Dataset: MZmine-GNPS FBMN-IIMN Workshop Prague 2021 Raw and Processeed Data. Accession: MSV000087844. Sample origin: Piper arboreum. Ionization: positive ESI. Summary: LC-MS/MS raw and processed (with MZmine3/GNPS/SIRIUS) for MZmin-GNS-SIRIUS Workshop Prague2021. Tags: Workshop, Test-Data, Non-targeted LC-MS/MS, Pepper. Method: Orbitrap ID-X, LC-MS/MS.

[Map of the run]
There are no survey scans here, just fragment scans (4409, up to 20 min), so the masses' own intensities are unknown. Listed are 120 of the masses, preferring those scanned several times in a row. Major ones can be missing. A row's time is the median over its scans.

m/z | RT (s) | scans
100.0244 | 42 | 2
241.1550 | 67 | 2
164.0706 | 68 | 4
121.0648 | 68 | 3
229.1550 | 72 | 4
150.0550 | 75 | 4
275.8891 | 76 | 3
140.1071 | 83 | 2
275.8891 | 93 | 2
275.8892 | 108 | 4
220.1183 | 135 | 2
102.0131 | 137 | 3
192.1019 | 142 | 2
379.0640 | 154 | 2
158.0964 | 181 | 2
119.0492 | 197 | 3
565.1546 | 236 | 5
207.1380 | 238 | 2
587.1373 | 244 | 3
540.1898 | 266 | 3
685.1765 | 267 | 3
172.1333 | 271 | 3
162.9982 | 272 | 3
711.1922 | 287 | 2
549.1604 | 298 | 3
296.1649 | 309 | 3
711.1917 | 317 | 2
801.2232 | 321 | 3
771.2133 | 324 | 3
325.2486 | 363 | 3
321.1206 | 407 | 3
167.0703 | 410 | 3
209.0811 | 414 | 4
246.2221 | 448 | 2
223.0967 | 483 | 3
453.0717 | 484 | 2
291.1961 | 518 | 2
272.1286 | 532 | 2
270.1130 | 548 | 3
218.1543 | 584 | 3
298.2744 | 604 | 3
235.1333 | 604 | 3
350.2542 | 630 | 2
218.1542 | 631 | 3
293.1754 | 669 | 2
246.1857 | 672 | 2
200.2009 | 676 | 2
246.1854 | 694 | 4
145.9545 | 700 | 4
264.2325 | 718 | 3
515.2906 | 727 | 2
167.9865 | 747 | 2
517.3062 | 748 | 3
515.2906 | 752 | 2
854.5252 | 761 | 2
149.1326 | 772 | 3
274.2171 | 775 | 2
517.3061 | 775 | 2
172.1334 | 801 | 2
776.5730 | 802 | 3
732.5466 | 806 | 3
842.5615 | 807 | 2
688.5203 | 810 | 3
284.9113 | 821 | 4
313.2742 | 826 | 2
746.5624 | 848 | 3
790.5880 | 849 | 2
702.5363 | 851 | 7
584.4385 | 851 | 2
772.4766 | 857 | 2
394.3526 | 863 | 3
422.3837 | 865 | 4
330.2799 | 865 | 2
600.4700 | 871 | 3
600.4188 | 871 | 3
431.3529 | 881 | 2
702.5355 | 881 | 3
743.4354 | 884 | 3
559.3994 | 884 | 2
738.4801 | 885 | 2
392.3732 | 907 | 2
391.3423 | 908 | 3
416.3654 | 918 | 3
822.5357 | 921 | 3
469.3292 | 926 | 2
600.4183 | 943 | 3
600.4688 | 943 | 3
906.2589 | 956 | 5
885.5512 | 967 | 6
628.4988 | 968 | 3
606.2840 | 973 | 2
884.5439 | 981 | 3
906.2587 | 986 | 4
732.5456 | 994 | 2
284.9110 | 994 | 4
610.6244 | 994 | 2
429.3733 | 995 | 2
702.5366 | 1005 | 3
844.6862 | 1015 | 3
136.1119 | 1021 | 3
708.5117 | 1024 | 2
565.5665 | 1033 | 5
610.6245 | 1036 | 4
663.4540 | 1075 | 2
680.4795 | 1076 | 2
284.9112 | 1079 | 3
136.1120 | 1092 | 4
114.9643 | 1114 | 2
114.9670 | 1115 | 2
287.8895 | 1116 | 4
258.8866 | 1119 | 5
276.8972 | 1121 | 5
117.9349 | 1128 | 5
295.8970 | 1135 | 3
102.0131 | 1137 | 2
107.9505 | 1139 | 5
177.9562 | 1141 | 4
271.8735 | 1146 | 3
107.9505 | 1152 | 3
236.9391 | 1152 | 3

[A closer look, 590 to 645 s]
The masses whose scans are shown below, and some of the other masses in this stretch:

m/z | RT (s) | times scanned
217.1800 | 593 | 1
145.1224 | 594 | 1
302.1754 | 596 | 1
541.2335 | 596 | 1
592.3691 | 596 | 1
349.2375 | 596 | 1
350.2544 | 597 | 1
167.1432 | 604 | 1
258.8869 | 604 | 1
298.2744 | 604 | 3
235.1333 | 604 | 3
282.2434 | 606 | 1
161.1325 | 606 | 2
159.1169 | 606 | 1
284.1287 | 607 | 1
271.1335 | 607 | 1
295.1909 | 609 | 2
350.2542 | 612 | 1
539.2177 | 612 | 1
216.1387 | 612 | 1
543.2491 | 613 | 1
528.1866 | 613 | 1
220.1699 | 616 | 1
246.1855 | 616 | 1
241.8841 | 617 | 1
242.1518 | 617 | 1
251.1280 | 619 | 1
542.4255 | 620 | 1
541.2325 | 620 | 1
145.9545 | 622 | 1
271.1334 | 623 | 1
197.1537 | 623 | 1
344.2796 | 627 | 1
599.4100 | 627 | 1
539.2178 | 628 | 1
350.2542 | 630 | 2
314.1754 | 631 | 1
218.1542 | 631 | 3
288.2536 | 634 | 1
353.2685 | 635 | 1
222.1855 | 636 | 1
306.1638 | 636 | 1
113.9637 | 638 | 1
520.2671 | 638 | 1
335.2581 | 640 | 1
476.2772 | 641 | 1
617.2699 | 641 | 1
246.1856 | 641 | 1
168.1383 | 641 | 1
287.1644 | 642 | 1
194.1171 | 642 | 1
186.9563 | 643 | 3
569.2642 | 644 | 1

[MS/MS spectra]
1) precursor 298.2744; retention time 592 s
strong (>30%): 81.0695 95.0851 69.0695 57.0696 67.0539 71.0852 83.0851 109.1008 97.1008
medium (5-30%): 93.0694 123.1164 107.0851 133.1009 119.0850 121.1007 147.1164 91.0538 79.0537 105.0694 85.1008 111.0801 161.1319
Ion formula C18H36NO2+; adduct and structure open.
Peak assignments:
- 57.0696 C4H9+
- 67.0539 C5H7+
- 69.0695 C5H9+
- 71.0852 C5H11+
- 79.0537 C6H7+
- 81.0695 C6H9+
- 83.0851 C6H11+
- 85.1008 C6H13+
- 91.0538 C7H7+
- 93.0694 C7H9+
- 95.0851 C7H11+
- 97.1008 C7H13+
- 105.0694 C8H9+
- 107.0851 C8H11+
- 109.1008 C8H13+
- 111.0801 C7H11O+
- 119.0850 C9H11+
- 121.1007 C9H13+
- 123.1164 C9H15+
- 133.1009 C10H13+
- 147.1164 C11H15+
- 161.1319 C12H17+

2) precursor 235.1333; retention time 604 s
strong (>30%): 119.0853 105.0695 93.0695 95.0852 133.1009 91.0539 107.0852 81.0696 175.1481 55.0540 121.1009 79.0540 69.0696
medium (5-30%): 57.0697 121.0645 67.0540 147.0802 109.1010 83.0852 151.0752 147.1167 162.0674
Level 3: related to the [M+H]+ ion of Eremofortin B, C=C(C)C1CC2(C)C(=CC1=O)C1OC1C(O)C2C, with -CH2 (-14.0157 Da). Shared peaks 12, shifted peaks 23. Likely C14H18O3, observed as [M+H]+. The scaffold is a hypothesis.
Peak assignments:
- 55.0540 C4H7+
- 67.0540 C5H7+
- 69.0696 C5H9+
- 79.0540 C6H7+
- 81.0696 C6H9+
- 91.0539 C7H7+
- 93.0695 C7H9+
- 95.0852 C7H11+
- 105.0695 C8H9+
- 107.0852 C8H11+
- 109.1010 C8H13+
- 119.0853 C9H11+
- 121.0645 C8H9O+
- 121.1009 C9H13+
- 133.1009 C10H13+
- 147.0802 C10H11O+
- 147.1167 C11H15+
- 151.0752 C9H11O2+

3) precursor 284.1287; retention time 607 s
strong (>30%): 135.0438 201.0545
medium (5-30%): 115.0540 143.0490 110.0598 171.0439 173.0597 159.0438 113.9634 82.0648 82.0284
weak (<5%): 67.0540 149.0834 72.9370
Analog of Piperine (O=C(C=CC=Cc1ccc2c(c1)OCO2)N1CCCCC1); mass difference -2.0157, -H2. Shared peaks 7, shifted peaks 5. Formula C17H17NO3, [M+H]+. Probably two fewer hydrogens (one more ring or double bond); the site is not known.
Peak assignments:
- 67.0540 C5H7+
- 82.0648 C5H8N+
- 110.0598 C6H8NO+
- 115.0540 C9H7+
- 135.0438 C8H7O2+
- 143.0490 C10H7O+
- 159.0438 C10H7O2+
- 171.0439 C11H7O2+
- 173.0597 C11H9O2+
- 201.0545 C12H9O3+

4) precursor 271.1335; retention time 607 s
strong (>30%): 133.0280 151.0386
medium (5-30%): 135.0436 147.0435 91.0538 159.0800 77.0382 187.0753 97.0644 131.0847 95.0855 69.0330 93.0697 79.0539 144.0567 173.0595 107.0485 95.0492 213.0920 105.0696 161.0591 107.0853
Ion formula probably C17H19O3+.
Peak assignments:
- 69.0330 C4H5O+
- 77.0382 C6H5+
- 79.0539 C6H7+
- 91.0538 C7H7+
- 93.0697 C7H9+
- 95.0492 C6H7O+
- 95.0855 C7H11+
- 97.0644 C6H9O+
- 105.0696 C8H9+
- 107.0485 C7H7O+
- 107.0853 C8H11+
- 131.0847 C10H11+
- 133.0280 C8H5O2+
- 135.0436 C8H7O2+
- 147.0435 C9H7O2+
- 151.0386 C8H7O3+
- 159.0800 C11H11O+
- 161.0591 C10H9O2+
- 173.0595 C11H9O2+
- 187.0753 C12H11O2+

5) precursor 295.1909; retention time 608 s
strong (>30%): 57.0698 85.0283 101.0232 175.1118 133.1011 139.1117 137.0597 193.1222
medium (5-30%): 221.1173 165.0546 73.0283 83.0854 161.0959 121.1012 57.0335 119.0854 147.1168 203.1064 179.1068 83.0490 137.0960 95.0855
Ion formula C17H27O4+; adduct and structure open.
Peak assignments:
- 57.0335 C3H5O+
- 57.0698 C4H9+
- 73.0283 C3H5O2+
- 83.0490 C5H7O+
- 83.0854 C6H11+
- 85.0283 C4H5O2+
- 95.0855 C7H11+
- 101.0232 C4H5O3+
- 119.0854 C9H11+
- 121.1012 C9H13+
- 133.1011 C10H13+
- 137.0597 C8H9O2+
- 137.0960 C9H13O+
- 139.1117 C9H15O+
- 147.1168 C11H15+
- 161.0959 C11H13O+
- 165.0546 C9H9O3+
- 175.1118 C12H15O+
- 179.1068 C11H15O2+
- 193.1222 C12H17O2+
- 221.1173 C13H17O3+

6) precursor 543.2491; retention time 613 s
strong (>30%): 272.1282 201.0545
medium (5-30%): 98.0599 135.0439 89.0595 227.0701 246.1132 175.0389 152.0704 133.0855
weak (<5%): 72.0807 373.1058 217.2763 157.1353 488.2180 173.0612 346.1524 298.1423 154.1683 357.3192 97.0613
Ion formula C32H35N2O6+; adduct and structure open. Likely class: Benzodioxoles.
Peak assignments:
- 72.0807 C4H10N+
- 98.0599 C5H8NO+
- 135.0439 C8H7O2+
- 152.0704 C8H10NO2+
- 175.0389 C10H7O3+
- 201.0545 C12H9O3+
- 227.0701 C14H11O3+
- 272.1282 C16H18NO3+

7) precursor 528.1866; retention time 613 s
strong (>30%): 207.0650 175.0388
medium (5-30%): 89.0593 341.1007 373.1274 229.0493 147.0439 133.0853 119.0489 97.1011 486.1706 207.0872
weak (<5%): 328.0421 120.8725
Ion formula C27H30NO10+; adduct and structure open.
Peak assignments:
- 89.0593 C4H9O2+
- 97.1011 C7H13+
- 119.0489 C8H7O+
- 133.0853 C6H13O3+
- 147.0439 C9H7O2+
- 175.0388 C10H7O3+
- 207.0650 C11H11O4+
- 229.0493 C13H9O4+
- 341.1007 C19H17O6+
- 373.1274 C20H21O7+

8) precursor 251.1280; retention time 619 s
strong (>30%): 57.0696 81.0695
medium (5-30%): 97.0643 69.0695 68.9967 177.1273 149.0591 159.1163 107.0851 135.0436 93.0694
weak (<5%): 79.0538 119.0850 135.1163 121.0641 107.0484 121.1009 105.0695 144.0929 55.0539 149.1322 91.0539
C14H19O4+; most likely C14H18O4 as [M+H]+. No structure assigned.
Peak assignments:
- 57.0696 C4H9+
- 68.9967 C3HO2+
- 69.0695 C5H9+
- 79.0538 C6H7+
- 81.0695 C6H9+
- 93.0694 C7H9+
- 97.0643 C6H9O+
- 107.0851 C8H11+
- 119.0850 C9H11+
- 135.0436 C8H7O2+
- 135.1163 C10H15+
- 149.0591 C9H9O2+
- 159.1163 C12H15+
- 177.1273 C12H17O+
Possible structures for C14H18O4 [M+H]+ (probability):
- 3,6-ditert-butylfuro[3,2-b]furan-2,5-dione, CC(C)(C)C1=C2OC(=O)C(C(C)(C)C)=C2OC1=O, p=10%
- 1,4-ditert-butylfuro[3,4-c]furan-3,6-dione, CC(C)(C)C1=C2C(=O)OC(C(C)(C)C)=C2C(=O)O1, p=7%
- C=CC1(C)COC(=O)C12OC(C(C)CC)=CC2=O, p=6%
- other, p=77%

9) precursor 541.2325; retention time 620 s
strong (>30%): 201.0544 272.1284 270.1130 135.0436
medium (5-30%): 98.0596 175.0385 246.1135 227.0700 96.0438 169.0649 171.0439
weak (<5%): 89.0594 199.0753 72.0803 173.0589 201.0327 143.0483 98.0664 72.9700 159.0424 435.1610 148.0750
Ion formula C32H33N2O6+; adduct and structure open. Likely class: Benzodioxoles.
Peak assignments:
- 96.0438 C5H6NO+
- 98.0596 C5H8NO+
- 135.0436 C8H7O2+
- 169.0649 C12H9O+
- 171.0439 C11H7O2+
- 175.0385 C10H7O3+
- 201.0544 C12H9O3+
- 227.0700 C14H11O3+
- 270.1130 C19H14N2+•
- 272.1284 C16H18NO3+

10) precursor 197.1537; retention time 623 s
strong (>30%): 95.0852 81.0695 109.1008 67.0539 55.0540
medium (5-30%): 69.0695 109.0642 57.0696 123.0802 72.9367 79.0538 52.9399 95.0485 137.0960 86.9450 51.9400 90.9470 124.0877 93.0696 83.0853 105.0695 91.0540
Ion formula C12H21O2+; adduct and structure open.
Peak assignments:
- 55.0540 C4H7+
- 57.0696 C4H9+
- 67.0539 C5H7+
- 69.0695 C5H9+
- 79.0538 C6H7+
- 81.0695 C6H9+
- 83.0853 C6H11+
- 91.0540 C7H7+
- 93.0696 C7H9+
- 95.0485 C6H7O+
- 95.0852 C7H11+
- 105.0695 C8H9+
- 109.0642 C7H9O+
- 109.1008 C8H13+
- 123.0802 C8H11O+
- 137.0960 C9H13O+

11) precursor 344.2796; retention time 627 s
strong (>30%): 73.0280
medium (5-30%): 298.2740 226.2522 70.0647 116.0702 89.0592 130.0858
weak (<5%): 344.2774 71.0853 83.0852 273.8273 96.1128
Ion formula probably C19H38NO4+.
Peak assignments:
- 70.0647 C4H8N+
- 71.0853 C5H11+
- 73.0280 C3H5O2+
- 83.0852 C6H11+
- 116.0702 C5H10NO2+
- 130.0858 C6H12NO2+
- 226.2522 C15H32N+
- 298.2740 C18H36NO2+
- 344.2774 C19H38NO4+ precursor

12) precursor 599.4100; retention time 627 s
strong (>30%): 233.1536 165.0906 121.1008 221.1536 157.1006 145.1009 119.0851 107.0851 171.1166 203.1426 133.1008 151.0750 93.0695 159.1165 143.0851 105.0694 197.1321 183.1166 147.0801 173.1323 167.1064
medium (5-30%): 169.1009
Ion formula C40H55O4+; adduct and structure open. Likely class: Prenol lipids.
Peak assignments:
- 93.0695 C7H9+
- 105.0694 C8H9+
- 107.0851 C8H11+
- 119.0851 C9H11+
- 121.1008 C9H13+
- 133.1008 C10H13+
- 143.0851 C11H11+
- 145.1009 C11H13+
- 147.0801 C10H11O+
- 151.0750 C9H11O2+
- 157.1006 C12H13+
- 159.1165 C12H15+
- 165.0906 C10H13O2+
- 167.1064 C10H15O2+
- 169.1009 C13H13+
- 171.1166 C13H15+
- 173.1323 C13H17+
- 183.1166 C14H15+
- 197.1321 C15H17+
- 203.1426 C14H19O+
- 221.1536 C14H21O2+
- 233.1536 C15H21O2+

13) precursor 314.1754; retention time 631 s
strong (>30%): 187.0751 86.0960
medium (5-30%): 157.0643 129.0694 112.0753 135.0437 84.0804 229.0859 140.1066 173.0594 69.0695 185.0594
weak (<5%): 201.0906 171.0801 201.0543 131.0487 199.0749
Ion formula C19H24NO3+; adduct and structure open. Likely class: Benzodioxoles.
Peak assignments:
- 69.0695 C5H9+
- 84.0804 C5H10N+
- 86.0960 C5H12N+
- 112.0753 C6H10NO+
- 129.0694 C10H9+
- 135.0437 C8H7O2+
- 140.1066 C8H14NO+
- 157.0643 C11H9O+
- 171.0801 C12H11O+
- 173.0594 C11H9O2+
- 185.0594 C12H9O2+
- 187.0751 C12H11O2+
- 201.0906 C13H13O2+
- 229.0859 C14H13O3+

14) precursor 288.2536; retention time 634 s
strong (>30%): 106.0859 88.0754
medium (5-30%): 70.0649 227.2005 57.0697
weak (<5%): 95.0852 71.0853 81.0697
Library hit: Lauryl diethanolamide; C16H33NO3; [M+H]+; CCCCCCCCCCCC(=O)N(CCO)CCO. Chain isomers are possible. Compound class: Fatty Acyls.
Peak assignments:
- 57.0697 C4H9+
- 70.0649 C4H8N+
- 71.0853 C5H11+
- 81.0697 C6H9+
- 88.0754 C4H10NO+
- 95.0852 C7H11+
- 106.0859 C4H12NO2+
- 227.2005 C14H27O2+

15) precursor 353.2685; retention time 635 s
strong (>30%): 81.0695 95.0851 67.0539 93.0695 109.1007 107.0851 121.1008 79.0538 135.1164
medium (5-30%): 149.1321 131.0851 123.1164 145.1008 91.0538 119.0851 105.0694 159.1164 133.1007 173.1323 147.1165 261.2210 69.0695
[M+H]+ of MG 18:3, C21H36O4.
Peak assignments:
- 67.0539 C5H7+
- 69.0695 C5H9+
- 79.0538 C6H7+
- 81.0695 C6H9+
- 91.0538 C7H7+
- 93.0695 C7H9+
- 95.0851 C7H11+
- 105.0694 C8H9+
- 107.0851 C8H11+
- 109.1007 C8H13+
- 119.0851 C9H11+
- 121.1008 C9H13+
- 123.1164 C9H15+
- 131.0851 C10H11+
- 133.1007 C10H13+
- 135.1164 C10H15+
- 145.1008 C11H13+
- 147.1165 C11H15+
- 149.1321 C11H17+
- 159.1164 C12H15+
- 173.1323 C13H17+
- 261.2210 C18H29O+

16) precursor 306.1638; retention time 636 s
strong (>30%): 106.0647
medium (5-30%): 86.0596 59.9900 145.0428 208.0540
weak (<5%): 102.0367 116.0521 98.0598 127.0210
[M+H]+ of C16H23N3OS: buprofezin, CC(C)N1C(=O)N(c2ccccc2)CSC1=NC(C)(C)C. Likely class: Azolidines.
Peak assignments:
- 59.9900 CH2NS+
- 86.0596 C4H8NO+
- 102.0367 C4H8NS+
- 106.0647 C7H8N+
- 116.0521 C5H10NS+
- 145.0428 C5H9N2OS+
- 208.0540 C9H10N3OS+
Possible structures for C16H23N3OS [M+H]+ (probability):
- buprofezin, CC(C)N1C(=O)N(c2ccccc2)CSC1=NC(C)(C)C, p=97%
- other, p=3%

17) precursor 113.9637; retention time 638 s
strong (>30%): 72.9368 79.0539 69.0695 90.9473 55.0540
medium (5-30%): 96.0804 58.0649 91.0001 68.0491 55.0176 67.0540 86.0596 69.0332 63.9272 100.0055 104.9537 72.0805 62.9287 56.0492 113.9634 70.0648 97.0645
Unassigned.

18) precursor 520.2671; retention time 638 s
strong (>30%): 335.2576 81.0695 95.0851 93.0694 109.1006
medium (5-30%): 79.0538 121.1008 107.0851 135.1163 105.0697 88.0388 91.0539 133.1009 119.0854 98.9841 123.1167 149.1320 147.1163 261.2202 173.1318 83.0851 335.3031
A weak lead: LPS 18:3, C24H42NO9P, [M+H]+.
Peak assignments:
- 79.0538 C6H7+
- 81.0695 C6H9+
- 83.0851 C6H11+
- 88.0388 C3H6NO2+
- 91.0539 C7H7+
- 93.0694 C7H9+
- 95.0851 C7H11+
- 98.9841 H4O4P+
- 105.0697 C8H9+
- 107.0851 C8H11+
- 109.1006 C8H13+
- 119.0854 C9H11+
- 121.1008 C9H13+
- 123.1167 C9H15+
- 133.1009 C10H13+
- 135.1163 C10H15+
- 147.1163 C11H15+
- 149.1320 C11H17+
- 173.1318 C13H17+
- 261.2202 C18H29O+
- 335.2576 C21H35O3+

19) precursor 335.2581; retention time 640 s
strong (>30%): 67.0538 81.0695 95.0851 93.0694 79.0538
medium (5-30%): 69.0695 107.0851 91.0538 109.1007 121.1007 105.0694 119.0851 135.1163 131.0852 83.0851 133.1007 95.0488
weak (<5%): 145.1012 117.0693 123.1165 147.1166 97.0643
Appears at about the same time as scan 15, and the two masses fit one molecule, C21H36O4, as [M+H]+ there and [M+H-H2O]+ here. That would make the ion C21H35O3+.
Peak assignments:
- 67.0538 C5H7+
- 69.0695 C5H9+
- 79.0538 C6H7+
- 81.0695 C6H9+
- 83.0851 C6H11+
- 91.0538 C7H7+
- 93.0694 C7H9+
- 95.0488 C6H7O+
- 95.0851 C7H11+
- 105.0694 C8H9+
- 107.0851 C8H11+
- 109.1007 C8H13+
- 117.0693 C9H9+
- 119.0851 C9H11+
- 121.1007 C9H13+
- 123.1165 C9H15+
- 131.0852 C10H11+
- 133.1007 C10H13+
- 135.1163 C10H15+
- 145.1012 C11H13+

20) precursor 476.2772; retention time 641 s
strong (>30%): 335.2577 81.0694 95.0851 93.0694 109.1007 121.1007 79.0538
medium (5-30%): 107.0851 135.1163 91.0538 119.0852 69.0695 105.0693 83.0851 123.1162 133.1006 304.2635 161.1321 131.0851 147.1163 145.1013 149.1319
Lipid: LPE 18:3 (C23H42NO7P, [M+H]+).
Peak assignments:
- 69.0695 C5H9+
- 79.0538 C6H7+
- 81.0694 C6H9+
- 83.0851 C6H11+
- 91.0538 C7H7+
- 93.0694 C7H9+
- 95.0851 C7H11+
- 105.0693 C8H9+
- 107.0851 C8H11+
- 109.1007 C8H13+
- 119.0852 C9H11+
- 121.1007 C9H13+
- 123.1162 C9H15+
- 131.0851 C10H11+
- 133.1006 C10H13+
- 135.1163 C10H15+
- 145.1013 C11H13+
- 147.1163 C11H15+
- 149.1319 C11H17+
- 161.1321 C12H17+
- 304.2635 C20H34NO+
- 335.2577 C21H35O3+

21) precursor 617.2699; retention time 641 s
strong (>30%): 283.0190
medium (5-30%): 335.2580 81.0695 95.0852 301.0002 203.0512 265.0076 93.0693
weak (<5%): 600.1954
A weak lead: LPI 18:3, C27H47O12P, [M+Na]+.
Peak assignments:
- 81.0695 C6H9+
- 93.0693 C7H9+
- 95.0852 C7H11+
- 203.0512 C6H12NaO6+
- 265.0076 C6H11NaO8P+
- 283.0190 C6H13NaO9P+
- 335.2580 C21H35O3+

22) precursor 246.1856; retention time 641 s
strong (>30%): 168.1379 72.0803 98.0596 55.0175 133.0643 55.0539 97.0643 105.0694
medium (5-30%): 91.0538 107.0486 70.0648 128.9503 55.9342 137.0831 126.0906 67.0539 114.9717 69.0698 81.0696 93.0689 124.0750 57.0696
A weak lead: FA 12:4 amide of pyrrolidine, C16H23NO, [M+H]+.
Peak assignments:
- 55.0175 C3H3O+
- 55.0539 C4H7+
- 57.0696 C4H9+
- 67.0539 C5H7+
- 69.0698 C5H9+
- 70.0648 C4H8N+
- 72.0803 C4H10N+
- 81.0696 C6H9+
- 91.0538 C7H7+
- 93.0689 C7H9+
- 97.0643 C6H9O+
- 98.0596 C5H8NO+
- 105.0694 C8H9+
- 107.0486 C7H7O+
- 124.0750 C7H10NO+
- 126.0906 C7H12NO+
- 133.0643 C9H9O+
- 137.0831 C8H11NO+•
- 168.1379 C10H18NO+

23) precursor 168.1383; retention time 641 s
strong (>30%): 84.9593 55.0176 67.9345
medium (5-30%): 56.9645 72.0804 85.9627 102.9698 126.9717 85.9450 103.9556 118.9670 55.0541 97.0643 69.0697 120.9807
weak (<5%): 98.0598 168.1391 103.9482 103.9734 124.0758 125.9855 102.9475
C10H18NO+; most likely C10H17NO as [M+H]+. No structure assigned. Much of the strong signal is not assigned to this ion.

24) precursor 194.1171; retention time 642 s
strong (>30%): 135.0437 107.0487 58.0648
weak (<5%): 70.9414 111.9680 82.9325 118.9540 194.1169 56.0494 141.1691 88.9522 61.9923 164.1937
[M]+ of C11H16NO2; a weak lead is (4-carboxyphenyl)methyl-trimethylazanium, C[N+](C)(C)Cc1ccc(C(=O)O)cc1 or something close to it.
Peak assignments:
- 58.0648 C3H8N+
- 107.0487 C7H7O+
- 135.0437 C8H7O2+
- 194.1169 C11H16NO2+ precursor
Possible structures for C11H16NO2 [M]+ (probability):
- (4-carboxyphenyl)methyl-trimethylazanium, C[N+](C)(C)Cc1ccc(C(=O)O)cc1, p=34%
- (3-carboxyphenyl)methyl-trimethylazanium, C[N+](C)(C)Cc1cccc(C(=O)O)c1, p=6%
- other, p=60%

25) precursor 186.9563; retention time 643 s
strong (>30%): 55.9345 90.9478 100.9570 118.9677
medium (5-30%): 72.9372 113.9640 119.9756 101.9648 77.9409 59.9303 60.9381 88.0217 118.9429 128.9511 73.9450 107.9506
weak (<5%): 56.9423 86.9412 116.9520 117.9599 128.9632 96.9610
Likely inorganic or metal-containing ion.

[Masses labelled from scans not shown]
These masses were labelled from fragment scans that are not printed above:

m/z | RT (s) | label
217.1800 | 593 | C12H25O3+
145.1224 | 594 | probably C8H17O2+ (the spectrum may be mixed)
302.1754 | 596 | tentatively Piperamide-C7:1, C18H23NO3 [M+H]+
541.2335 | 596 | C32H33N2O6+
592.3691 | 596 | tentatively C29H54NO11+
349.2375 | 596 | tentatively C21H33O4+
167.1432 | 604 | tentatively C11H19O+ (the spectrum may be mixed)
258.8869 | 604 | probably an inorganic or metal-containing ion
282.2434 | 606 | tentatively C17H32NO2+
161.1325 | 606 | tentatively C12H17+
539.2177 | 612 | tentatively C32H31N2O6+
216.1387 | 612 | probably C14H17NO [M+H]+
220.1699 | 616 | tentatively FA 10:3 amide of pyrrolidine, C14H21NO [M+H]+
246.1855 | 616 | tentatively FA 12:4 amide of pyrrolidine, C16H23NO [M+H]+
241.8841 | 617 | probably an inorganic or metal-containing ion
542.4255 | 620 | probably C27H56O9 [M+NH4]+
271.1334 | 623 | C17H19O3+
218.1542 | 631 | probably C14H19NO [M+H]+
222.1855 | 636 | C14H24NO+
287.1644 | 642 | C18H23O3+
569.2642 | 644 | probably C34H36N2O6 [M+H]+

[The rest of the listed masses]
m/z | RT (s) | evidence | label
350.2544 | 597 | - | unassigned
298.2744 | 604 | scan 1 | C18H36NO2+
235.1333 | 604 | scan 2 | probably C14H18O3 [M+H]+
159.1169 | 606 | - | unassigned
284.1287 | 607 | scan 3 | probably C17H17NO3 [M+H]+
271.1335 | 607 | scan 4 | tentatively C17H19O3+
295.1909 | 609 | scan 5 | C17H27O4+
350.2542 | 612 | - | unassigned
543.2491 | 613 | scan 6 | C32H35N2O6+
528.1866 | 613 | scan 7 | C27H30NO10+
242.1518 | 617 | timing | probably [M+Na]+ of the molecule that gives 220.1699 (tentatively FA 10:3 amide of pyrrolidine)
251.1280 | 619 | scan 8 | probably C14H18O4 [M+H]+
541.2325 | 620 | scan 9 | C32H33N2O6+
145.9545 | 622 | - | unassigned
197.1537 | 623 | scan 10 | C12H21O2+
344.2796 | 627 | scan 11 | tentatively C19H38NO4+
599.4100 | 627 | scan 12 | C40H55O4+
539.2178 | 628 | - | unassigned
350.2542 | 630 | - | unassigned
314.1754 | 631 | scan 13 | C19H24NO3+
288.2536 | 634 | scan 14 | putatively Lauryl diethanolamide or an isomer, C16H33NO3 [M+H]+, usually a lab contaminant
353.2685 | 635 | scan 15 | MG 18:3, C21H36O4 [M+H]+
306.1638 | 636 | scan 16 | buprofezin, C16H23N3OS [M+H]+
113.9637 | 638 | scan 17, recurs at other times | unassigned (perhaps background, or a peak's tail)
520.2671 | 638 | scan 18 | tentatively LPS 18:3, C24H42NO9P [M+H]+
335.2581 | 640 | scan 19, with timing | probably [M+H-H2O]+ of the molecule that gives 353.2685 (MG 18:3)
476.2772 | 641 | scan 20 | LPE 18:3, C23H42NO7P [M+H]+
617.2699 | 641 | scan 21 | tentatively LPI 18:3, C27H47O12P [M+Na]+
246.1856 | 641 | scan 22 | tentatively FA 12:4 amide of pyrrolidine, C16H23NO [M+H]+
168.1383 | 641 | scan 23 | probably C10H17NO [M+H]+ (the spectrum may be mixed)
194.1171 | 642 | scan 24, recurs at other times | tentatively (4-carboxyphenyl)methyl-trimethylazanium or an isomer, C11H16NO2 [M]+, usually a lab contaminant (perhaps background, or a peak's tail)
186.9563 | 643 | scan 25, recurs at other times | probably an inorganic or metal-containing ion (perhaps background, or a peak's tail)

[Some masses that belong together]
- At 616 s, 2 masses probably come from one molecule, tentatively FA 10:3 amide of pyrrolidine (C14H21NO): 220.1699 [M+H]+ and 242.1518 [M+Na]+.
- At 635 s, 2 masses probably come from one molecule, MG 18:3 (C21H36O4): 353.2685 [M+H]+ and 335.2581 [M+H-H2O]+.